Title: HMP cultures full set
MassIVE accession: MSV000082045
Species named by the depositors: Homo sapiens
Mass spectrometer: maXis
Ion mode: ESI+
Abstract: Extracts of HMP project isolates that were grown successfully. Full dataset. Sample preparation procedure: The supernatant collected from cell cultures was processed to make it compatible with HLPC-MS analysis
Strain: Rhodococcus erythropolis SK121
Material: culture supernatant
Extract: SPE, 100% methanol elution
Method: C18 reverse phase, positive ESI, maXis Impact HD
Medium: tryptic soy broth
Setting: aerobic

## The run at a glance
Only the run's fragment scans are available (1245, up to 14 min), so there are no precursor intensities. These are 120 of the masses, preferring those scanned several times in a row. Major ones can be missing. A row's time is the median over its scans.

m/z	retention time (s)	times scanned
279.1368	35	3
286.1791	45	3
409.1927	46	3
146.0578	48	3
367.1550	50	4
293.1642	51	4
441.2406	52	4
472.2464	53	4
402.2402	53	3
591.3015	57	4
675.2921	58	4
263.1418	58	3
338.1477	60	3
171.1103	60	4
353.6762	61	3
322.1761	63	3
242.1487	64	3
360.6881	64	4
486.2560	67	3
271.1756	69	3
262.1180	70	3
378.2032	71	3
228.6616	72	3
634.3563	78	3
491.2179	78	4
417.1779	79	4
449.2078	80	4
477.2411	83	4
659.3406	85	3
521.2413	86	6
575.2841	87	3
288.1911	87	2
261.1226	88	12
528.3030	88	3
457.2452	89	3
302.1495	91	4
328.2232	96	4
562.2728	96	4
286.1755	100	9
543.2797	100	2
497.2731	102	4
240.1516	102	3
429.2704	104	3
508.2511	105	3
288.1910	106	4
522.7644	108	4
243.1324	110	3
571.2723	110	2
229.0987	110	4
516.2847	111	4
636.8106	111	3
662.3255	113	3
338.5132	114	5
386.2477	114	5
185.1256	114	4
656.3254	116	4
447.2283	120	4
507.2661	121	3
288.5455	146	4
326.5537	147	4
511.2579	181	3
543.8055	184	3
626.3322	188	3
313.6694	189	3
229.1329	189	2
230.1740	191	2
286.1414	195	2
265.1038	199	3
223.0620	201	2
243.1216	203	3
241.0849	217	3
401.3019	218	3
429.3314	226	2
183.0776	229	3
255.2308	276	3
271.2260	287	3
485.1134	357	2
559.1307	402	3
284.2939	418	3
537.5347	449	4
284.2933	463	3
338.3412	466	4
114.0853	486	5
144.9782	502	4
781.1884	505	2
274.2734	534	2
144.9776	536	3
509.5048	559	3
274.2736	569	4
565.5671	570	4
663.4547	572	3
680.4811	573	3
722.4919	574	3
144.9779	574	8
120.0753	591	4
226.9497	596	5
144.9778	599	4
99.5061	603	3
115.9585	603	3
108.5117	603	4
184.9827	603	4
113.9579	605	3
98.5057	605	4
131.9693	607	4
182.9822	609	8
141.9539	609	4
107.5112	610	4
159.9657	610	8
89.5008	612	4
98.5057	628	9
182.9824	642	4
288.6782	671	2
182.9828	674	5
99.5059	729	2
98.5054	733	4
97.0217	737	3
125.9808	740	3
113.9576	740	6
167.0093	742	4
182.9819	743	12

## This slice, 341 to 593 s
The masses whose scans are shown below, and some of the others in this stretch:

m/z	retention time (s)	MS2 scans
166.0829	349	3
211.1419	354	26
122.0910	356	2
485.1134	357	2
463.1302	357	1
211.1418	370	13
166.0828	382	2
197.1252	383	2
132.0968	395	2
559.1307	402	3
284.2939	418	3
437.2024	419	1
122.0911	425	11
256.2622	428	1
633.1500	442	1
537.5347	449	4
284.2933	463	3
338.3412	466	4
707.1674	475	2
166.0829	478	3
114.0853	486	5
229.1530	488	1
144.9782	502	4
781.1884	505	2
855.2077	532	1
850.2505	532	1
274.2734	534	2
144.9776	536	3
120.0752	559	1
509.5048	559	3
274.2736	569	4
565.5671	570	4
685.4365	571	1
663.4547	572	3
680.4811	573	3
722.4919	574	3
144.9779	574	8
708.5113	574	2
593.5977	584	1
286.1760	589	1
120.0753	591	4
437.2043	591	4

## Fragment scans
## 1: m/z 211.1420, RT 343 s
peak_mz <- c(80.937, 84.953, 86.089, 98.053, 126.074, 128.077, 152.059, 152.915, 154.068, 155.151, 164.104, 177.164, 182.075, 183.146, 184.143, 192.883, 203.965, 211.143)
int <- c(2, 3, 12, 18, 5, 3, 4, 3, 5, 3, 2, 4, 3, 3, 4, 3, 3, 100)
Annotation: Precursor loses CO to 183.146. Formula: undetermined. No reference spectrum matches.

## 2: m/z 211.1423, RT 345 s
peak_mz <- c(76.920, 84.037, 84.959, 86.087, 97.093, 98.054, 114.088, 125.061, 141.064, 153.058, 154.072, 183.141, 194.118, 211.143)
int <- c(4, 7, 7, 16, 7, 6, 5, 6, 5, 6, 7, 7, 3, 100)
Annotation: The ion is C11H19N2O2+. This scan alone may not settle the call.

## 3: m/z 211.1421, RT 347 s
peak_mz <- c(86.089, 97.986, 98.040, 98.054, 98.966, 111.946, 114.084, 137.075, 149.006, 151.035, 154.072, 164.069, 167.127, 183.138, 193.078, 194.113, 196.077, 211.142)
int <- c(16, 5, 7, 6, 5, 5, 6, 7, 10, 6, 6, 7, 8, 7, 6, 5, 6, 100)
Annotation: The ion is C11H19N2O2+. This scan alone may not settle the call.

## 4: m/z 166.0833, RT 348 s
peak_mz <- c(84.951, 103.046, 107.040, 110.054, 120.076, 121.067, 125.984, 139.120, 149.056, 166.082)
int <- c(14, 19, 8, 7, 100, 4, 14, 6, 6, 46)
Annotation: Formula candidates: C4H12N3O4+, score 0.45. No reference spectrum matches.

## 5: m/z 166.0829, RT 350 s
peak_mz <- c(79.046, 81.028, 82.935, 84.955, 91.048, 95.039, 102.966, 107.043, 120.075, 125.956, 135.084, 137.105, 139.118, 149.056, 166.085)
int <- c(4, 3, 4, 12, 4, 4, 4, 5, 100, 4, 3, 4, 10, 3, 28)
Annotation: Formula candidates: C4H12N3O4+, score 0.42. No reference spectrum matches.

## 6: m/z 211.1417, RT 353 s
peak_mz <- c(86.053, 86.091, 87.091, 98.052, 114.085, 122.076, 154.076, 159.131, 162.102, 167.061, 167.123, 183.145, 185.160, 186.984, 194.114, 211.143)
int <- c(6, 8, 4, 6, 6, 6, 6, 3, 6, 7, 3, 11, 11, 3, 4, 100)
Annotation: Precursor loses NH3 to 194.114. Fragments with one fitting formula: 87.091 C4H11N2+. Formula: undetermined. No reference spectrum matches.

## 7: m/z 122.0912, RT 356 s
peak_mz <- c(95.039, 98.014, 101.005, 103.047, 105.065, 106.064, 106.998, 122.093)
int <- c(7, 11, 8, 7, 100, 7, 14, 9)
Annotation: Precursor loses NH3 to 105.065. Fragments with one fitting formula: 105.065 C3H9N2O2+. Formula: undetermined. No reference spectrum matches.

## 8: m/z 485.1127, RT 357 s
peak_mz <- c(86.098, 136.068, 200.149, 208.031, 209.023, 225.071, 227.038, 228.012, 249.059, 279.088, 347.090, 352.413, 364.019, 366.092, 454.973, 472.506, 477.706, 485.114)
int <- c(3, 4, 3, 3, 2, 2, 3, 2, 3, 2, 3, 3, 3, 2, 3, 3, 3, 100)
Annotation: Ion formula probably C23H21F3N2NaO3S+. This ion alone may not settle the call.
Peaks:
- 485.114 = C23H21F3N2NaO3S+ precursor
- 136.068 = C9H9F+•

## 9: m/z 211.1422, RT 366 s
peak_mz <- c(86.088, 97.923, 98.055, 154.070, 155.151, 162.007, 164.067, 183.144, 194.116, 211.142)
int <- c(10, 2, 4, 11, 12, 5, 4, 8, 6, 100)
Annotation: Ion formula probably C11H19N2O2+. This scan alone may not settle the call.

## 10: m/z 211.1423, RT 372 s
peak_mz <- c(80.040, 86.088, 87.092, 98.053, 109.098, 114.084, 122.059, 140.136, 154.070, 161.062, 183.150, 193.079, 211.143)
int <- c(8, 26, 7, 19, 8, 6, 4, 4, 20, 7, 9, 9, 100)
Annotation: The ion is C11H19N2O2+. This scan alone may not settle the call.

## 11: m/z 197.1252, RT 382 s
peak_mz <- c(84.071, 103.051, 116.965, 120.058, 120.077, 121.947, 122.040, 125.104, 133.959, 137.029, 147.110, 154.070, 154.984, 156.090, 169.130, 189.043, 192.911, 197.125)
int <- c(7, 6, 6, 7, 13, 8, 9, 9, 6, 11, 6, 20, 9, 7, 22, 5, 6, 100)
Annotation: Precursor loses CO to 169.130. Formula: undetermined. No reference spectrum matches.

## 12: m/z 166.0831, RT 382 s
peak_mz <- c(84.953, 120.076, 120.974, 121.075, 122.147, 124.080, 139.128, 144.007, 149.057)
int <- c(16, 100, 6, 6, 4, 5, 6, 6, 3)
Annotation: Fragments with one fitting formula: 121.075 C7H9N2+. Formula candidates: C4H12N3O4+, score 0.47. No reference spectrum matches.

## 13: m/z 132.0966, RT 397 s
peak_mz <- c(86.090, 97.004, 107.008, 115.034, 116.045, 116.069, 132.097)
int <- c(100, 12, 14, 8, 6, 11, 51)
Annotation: Precursor loses CH2O2 to 86.090. Formula: undetermined. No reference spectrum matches.

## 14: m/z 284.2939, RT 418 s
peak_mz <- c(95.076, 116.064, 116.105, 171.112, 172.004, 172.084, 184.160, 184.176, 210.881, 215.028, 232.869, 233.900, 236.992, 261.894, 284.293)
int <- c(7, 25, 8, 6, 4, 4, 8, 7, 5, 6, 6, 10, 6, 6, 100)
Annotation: Ion formula probably C18H38NO+. This scan alone may not settle the call.

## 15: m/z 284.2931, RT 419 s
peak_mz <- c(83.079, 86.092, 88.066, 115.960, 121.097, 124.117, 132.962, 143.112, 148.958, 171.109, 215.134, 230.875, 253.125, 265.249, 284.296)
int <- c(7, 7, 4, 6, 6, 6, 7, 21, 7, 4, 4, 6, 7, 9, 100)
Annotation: Ion formula probably C18H38NO+. This scan alone may not settle the call.

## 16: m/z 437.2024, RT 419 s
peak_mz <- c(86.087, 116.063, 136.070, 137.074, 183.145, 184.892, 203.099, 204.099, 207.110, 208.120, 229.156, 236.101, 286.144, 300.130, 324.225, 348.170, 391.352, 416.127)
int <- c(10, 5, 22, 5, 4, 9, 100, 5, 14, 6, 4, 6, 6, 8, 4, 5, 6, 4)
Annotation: Ion formula probably C20H29N4O7+. This scan alone may not settle the call.

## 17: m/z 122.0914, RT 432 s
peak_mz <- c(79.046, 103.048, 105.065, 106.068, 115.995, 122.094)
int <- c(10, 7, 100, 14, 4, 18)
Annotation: Ion formula probably C3H12N3O2+. This scan alone may not settle the call.
Peaks:
- 105.065 = C3H9N2O2+

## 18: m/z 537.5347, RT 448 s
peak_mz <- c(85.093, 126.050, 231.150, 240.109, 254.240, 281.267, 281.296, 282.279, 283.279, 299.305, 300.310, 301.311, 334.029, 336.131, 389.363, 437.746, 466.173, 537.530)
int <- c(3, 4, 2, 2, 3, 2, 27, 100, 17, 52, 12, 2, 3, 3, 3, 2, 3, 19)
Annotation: Tentatively N-[2-(hexadecanoylamino)ethyl]hexadecanamide, CCCCCCCCCCCCCCCC(=O)NCCNC(=O)CCCCCCCCCCCCCCC or a related isomer (C34H68N2O2, [M+H]+). Likely class: Fatty Acyls. This scan alone may not settle the call.
Peaks:
- 537.530 = C34H69N2O2+ precursor
- 299.305 = C18H39N2O+
- 282.279 = C18H36NO+
- 281.296 = C18H37N2+

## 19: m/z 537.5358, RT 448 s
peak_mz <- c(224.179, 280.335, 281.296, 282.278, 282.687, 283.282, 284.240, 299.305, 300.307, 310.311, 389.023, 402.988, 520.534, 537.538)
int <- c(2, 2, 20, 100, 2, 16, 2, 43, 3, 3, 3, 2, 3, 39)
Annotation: Tentatively N-[2-(hexadecanoylamino)ethyl]hexadecanamide, CCCCCCCCCCCCCCCC(=O)NCCNC(=O)CCCCCCCCCCCCCCC or a related isomer (C34H68N2O2, [M+H]+).
Peaks:
- 537.538 = C34H69N2O2+ precursor
- 299.305 = C18H39N2O+
- 282.278 = C18H36NO+
- 281.296 = C18H37N2+

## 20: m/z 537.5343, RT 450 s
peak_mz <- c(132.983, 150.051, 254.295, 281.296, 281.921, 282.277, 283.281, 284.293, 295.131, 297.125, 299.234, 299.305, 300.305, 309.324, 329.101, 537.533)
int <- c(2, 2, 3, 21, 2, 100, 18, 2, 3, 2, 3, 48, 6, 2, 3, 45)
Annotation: Tentatively N-[2-(hexadecanoylamino)ethyl]hexadecanamide, CCCCCCCCCCCCCCCC(=O)NCCNC(=O)CCCCCCCCCCCCCCC or a related isomer (C34H68N2O2, [M+H]+). Likely class: Fatty Acyls.
Peaks:
- 537.533 = C34H69N2O2+ precursor
- 299.305 = C18H39N2O+
- 282.277 = C18H36NO+
- 281.296 = C18H37N2+

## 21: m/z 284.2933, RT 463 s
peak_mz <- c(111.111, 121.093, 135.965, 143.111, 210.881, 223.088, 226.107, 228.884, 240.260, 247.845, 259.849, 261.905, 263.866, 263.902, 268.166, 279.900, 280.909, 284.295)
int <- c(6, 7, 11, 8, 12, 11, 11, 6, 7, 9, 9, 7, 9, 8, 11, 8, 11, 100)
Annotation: Ion formula probably C18H38NO+. This scan alone may not settle the call.

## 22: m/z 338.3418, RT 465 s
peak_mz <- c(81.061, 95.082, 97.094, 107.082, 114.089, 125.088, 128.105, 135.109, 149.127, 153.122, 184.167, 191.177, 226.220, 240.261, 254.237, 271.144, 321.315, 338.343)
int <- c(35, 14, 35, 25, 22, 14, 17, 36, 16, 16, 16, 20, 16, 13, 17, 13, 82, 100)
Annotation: Ion formula probably C22H44NO+. Some main peaks are unassigned, so the spectrum may be mixed.

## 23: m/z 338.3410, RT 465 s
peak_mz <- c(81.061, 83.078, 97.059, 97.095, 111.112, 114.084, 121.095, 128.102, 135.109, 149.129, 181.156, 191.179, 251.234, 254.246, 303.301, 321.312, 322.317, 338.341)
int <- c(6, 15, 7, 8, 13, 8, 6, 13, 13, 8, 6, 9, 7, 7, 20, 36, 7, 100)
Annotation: The ion is C22H44NO+.

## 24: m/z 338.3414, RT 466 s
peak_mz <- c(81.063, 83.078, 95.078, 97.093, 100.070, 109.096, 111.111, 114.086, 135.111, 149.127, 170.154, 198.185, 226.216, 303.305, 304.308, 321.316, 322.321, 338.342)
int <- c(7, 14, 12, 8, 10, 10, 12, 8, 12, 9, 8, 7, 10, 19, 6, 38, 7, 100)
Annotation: Tentatively the lipid FA 22:1 amide (C22H43NO, [M+H]+).

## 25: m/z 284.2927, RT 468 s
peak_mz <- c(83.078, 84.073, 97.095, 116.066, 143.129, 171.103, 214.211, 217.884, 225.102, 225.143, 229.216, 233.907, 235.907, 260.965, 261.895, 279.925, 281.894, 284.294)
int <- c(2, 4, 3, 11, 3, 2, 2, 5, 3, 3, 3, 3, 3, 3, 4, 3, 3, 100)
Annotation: Ion formula probably C18H38NO+. This scan alone may not settle the call.

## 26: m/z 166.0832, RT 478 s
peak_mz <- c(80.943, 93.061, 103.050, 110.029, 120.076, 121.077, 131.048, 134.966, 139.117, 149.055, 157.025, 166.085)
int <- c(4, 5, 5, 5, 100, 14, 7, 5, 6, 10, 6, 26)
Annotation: Formula candidates: C4H12N3O4+, score 0.43. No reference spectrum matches.

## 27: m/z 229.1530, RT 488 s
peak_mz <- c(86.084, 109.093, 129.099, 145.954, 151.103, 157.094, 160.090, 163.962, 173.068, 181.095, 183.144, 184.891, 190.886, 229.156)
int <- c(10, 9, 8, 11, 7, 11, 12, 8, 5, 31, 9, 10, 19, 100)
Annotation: Ion formula probably C11H21N2O3+. This spectrum alone may not be enough to confirm it.

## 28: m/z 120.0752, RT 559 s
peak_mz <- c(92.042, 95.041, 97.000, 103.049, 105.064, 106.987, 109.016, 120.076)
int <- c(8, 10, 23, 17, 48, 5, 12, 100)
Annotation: Precursor loses NH3 to 103.049. Fragments with one fitting formula: 103.049 C3H7N2O2+. Formula: undetermined. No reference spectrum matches.

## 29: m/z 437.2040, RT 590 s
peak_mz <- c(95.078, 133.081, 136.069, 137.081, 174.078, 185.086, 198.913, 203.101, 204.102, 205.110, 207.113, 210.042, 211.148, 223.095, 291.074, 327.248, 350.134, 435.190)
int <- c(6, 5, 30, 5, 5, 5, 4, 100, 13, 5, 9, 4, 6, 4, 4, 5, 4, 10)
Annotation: Likely formula C20H28N4O7 ([M+H]+, ion C20H29N4O7+). This scan alone may not settle the call.
Peaks:
- 350.134 = C16H20N3O6+
- 211.148 = C16H19+
- 207.113 = C11H15N2O2+
- 203.101 = C8H15N2O4+
Possible structures for C20H28N4O7 [M+H]+ (probability):
- CC(N)C(=O)NC(Cc1ccc(O)cc1)C(=O)N1CCCC1C(=O)NC(CO)C(=O)O (in silico) 0.17
- not listed 0.83

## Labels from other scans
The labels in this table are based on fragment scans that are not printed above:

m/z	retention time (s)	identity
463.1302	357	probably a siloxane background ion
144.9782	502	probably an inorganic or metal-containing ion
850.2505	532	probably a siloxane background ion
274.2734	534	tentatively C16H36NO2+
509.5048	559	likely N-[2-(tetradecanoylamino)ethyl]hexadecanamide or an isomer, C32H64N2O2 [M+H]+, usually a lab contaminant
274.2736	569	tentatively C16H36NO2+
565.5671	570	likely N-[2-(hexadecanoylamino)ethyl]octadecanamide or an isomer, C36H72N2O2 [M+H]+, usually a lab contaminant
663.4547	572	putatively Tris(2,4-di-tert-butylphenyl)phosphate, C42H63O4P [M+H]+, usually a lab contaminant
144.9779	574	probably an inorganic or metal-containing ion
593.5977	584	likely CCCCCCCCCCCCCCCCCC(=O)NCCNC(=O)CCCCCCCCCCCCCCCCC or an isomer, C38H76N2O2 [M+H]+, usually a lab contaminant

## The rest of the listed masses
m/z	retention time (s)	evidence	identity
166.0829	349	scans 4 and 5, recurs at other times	unassigned (perhaps background, or a peak's tail)
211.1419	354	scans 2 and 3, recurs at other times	probably C11H19N2O2+ (perhaps background, or a peak's tail)
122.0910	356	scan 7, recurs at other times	unassigned (perhaps background, or a peak's tail)
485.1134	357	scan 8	tentatively C23H21F3N2NaO3S+
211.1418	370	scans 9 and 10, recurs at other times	tentatively C11H19N2O2+ (perhaps background, or a peak's tail)
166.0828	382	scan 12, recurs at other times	unassigned (perhaps background, or a peak's tail)
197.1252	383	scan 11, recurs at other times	unassigned (perhaps background, or a peak's tail)
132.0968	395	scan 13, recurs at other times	unassigned (perhaps background, or a peak's tail)
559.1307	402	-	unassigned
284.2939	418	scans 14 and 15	tentatively C18H38NO+
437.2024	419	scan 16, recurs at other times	tentatively C20H29N4O7+ (perhaps background, or a peak's tail)
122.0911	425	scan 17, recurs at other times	tentatively C3H12N3O2+ (perhaps background, or a peak's tail)
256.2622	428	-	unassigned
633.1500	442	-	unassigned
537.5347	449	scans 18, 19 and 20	tentatively N-[2-(hexadecanoylamino)ethyl]hexadecanamide or an isomer, C34H68N2O2 [M+H]+, usually a lab contaminant
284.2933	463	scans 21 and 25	tentatively C18H38NO+
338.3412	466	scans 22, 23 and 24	tentatively FA 22:1 amide, C22H43NO [M+H]+, usually a lab contaminant
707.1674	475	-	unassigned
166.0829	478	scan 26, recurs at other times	unassigned (perhaps background, or a peak's tail)
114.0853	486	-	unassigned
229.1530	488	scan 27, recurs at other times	tentatively C11H21N2O3+ (perhaps background, or a peak's tail)
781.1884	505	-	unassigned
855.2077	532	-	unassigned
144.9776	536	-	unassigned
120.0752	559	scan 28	unassigned
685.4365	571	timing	probably [M+Na]+ of the molecule that gives 663.4547 (putatively Tris(2,4-di-tert-butylphenyl)phosphate), usually a lab contaminant
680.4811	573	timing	probably [M+NH4]+ of the molecule that gives 663.4547 (putatively Tris(2,4-di-tert-butylphenyl)phosphate), usually a lab contaminant
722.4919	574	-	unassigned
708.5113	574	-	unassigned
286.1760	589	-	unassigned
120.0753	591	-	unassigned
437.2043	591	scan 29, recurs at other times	probably C20H28N4O7 [M+H]+ (perhaps background, or a peak's tail)

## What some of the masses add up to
- At 572 s, 3 masses probably come from one molecule, putatively Tris(2,4-di-tert-butylphenyl)phosphate (C42H63O4P), usually a lab contaminant: 663.4547 [M+H]+, 685.4365 [M+Na]+ and 680.4811 [M+NH4]+.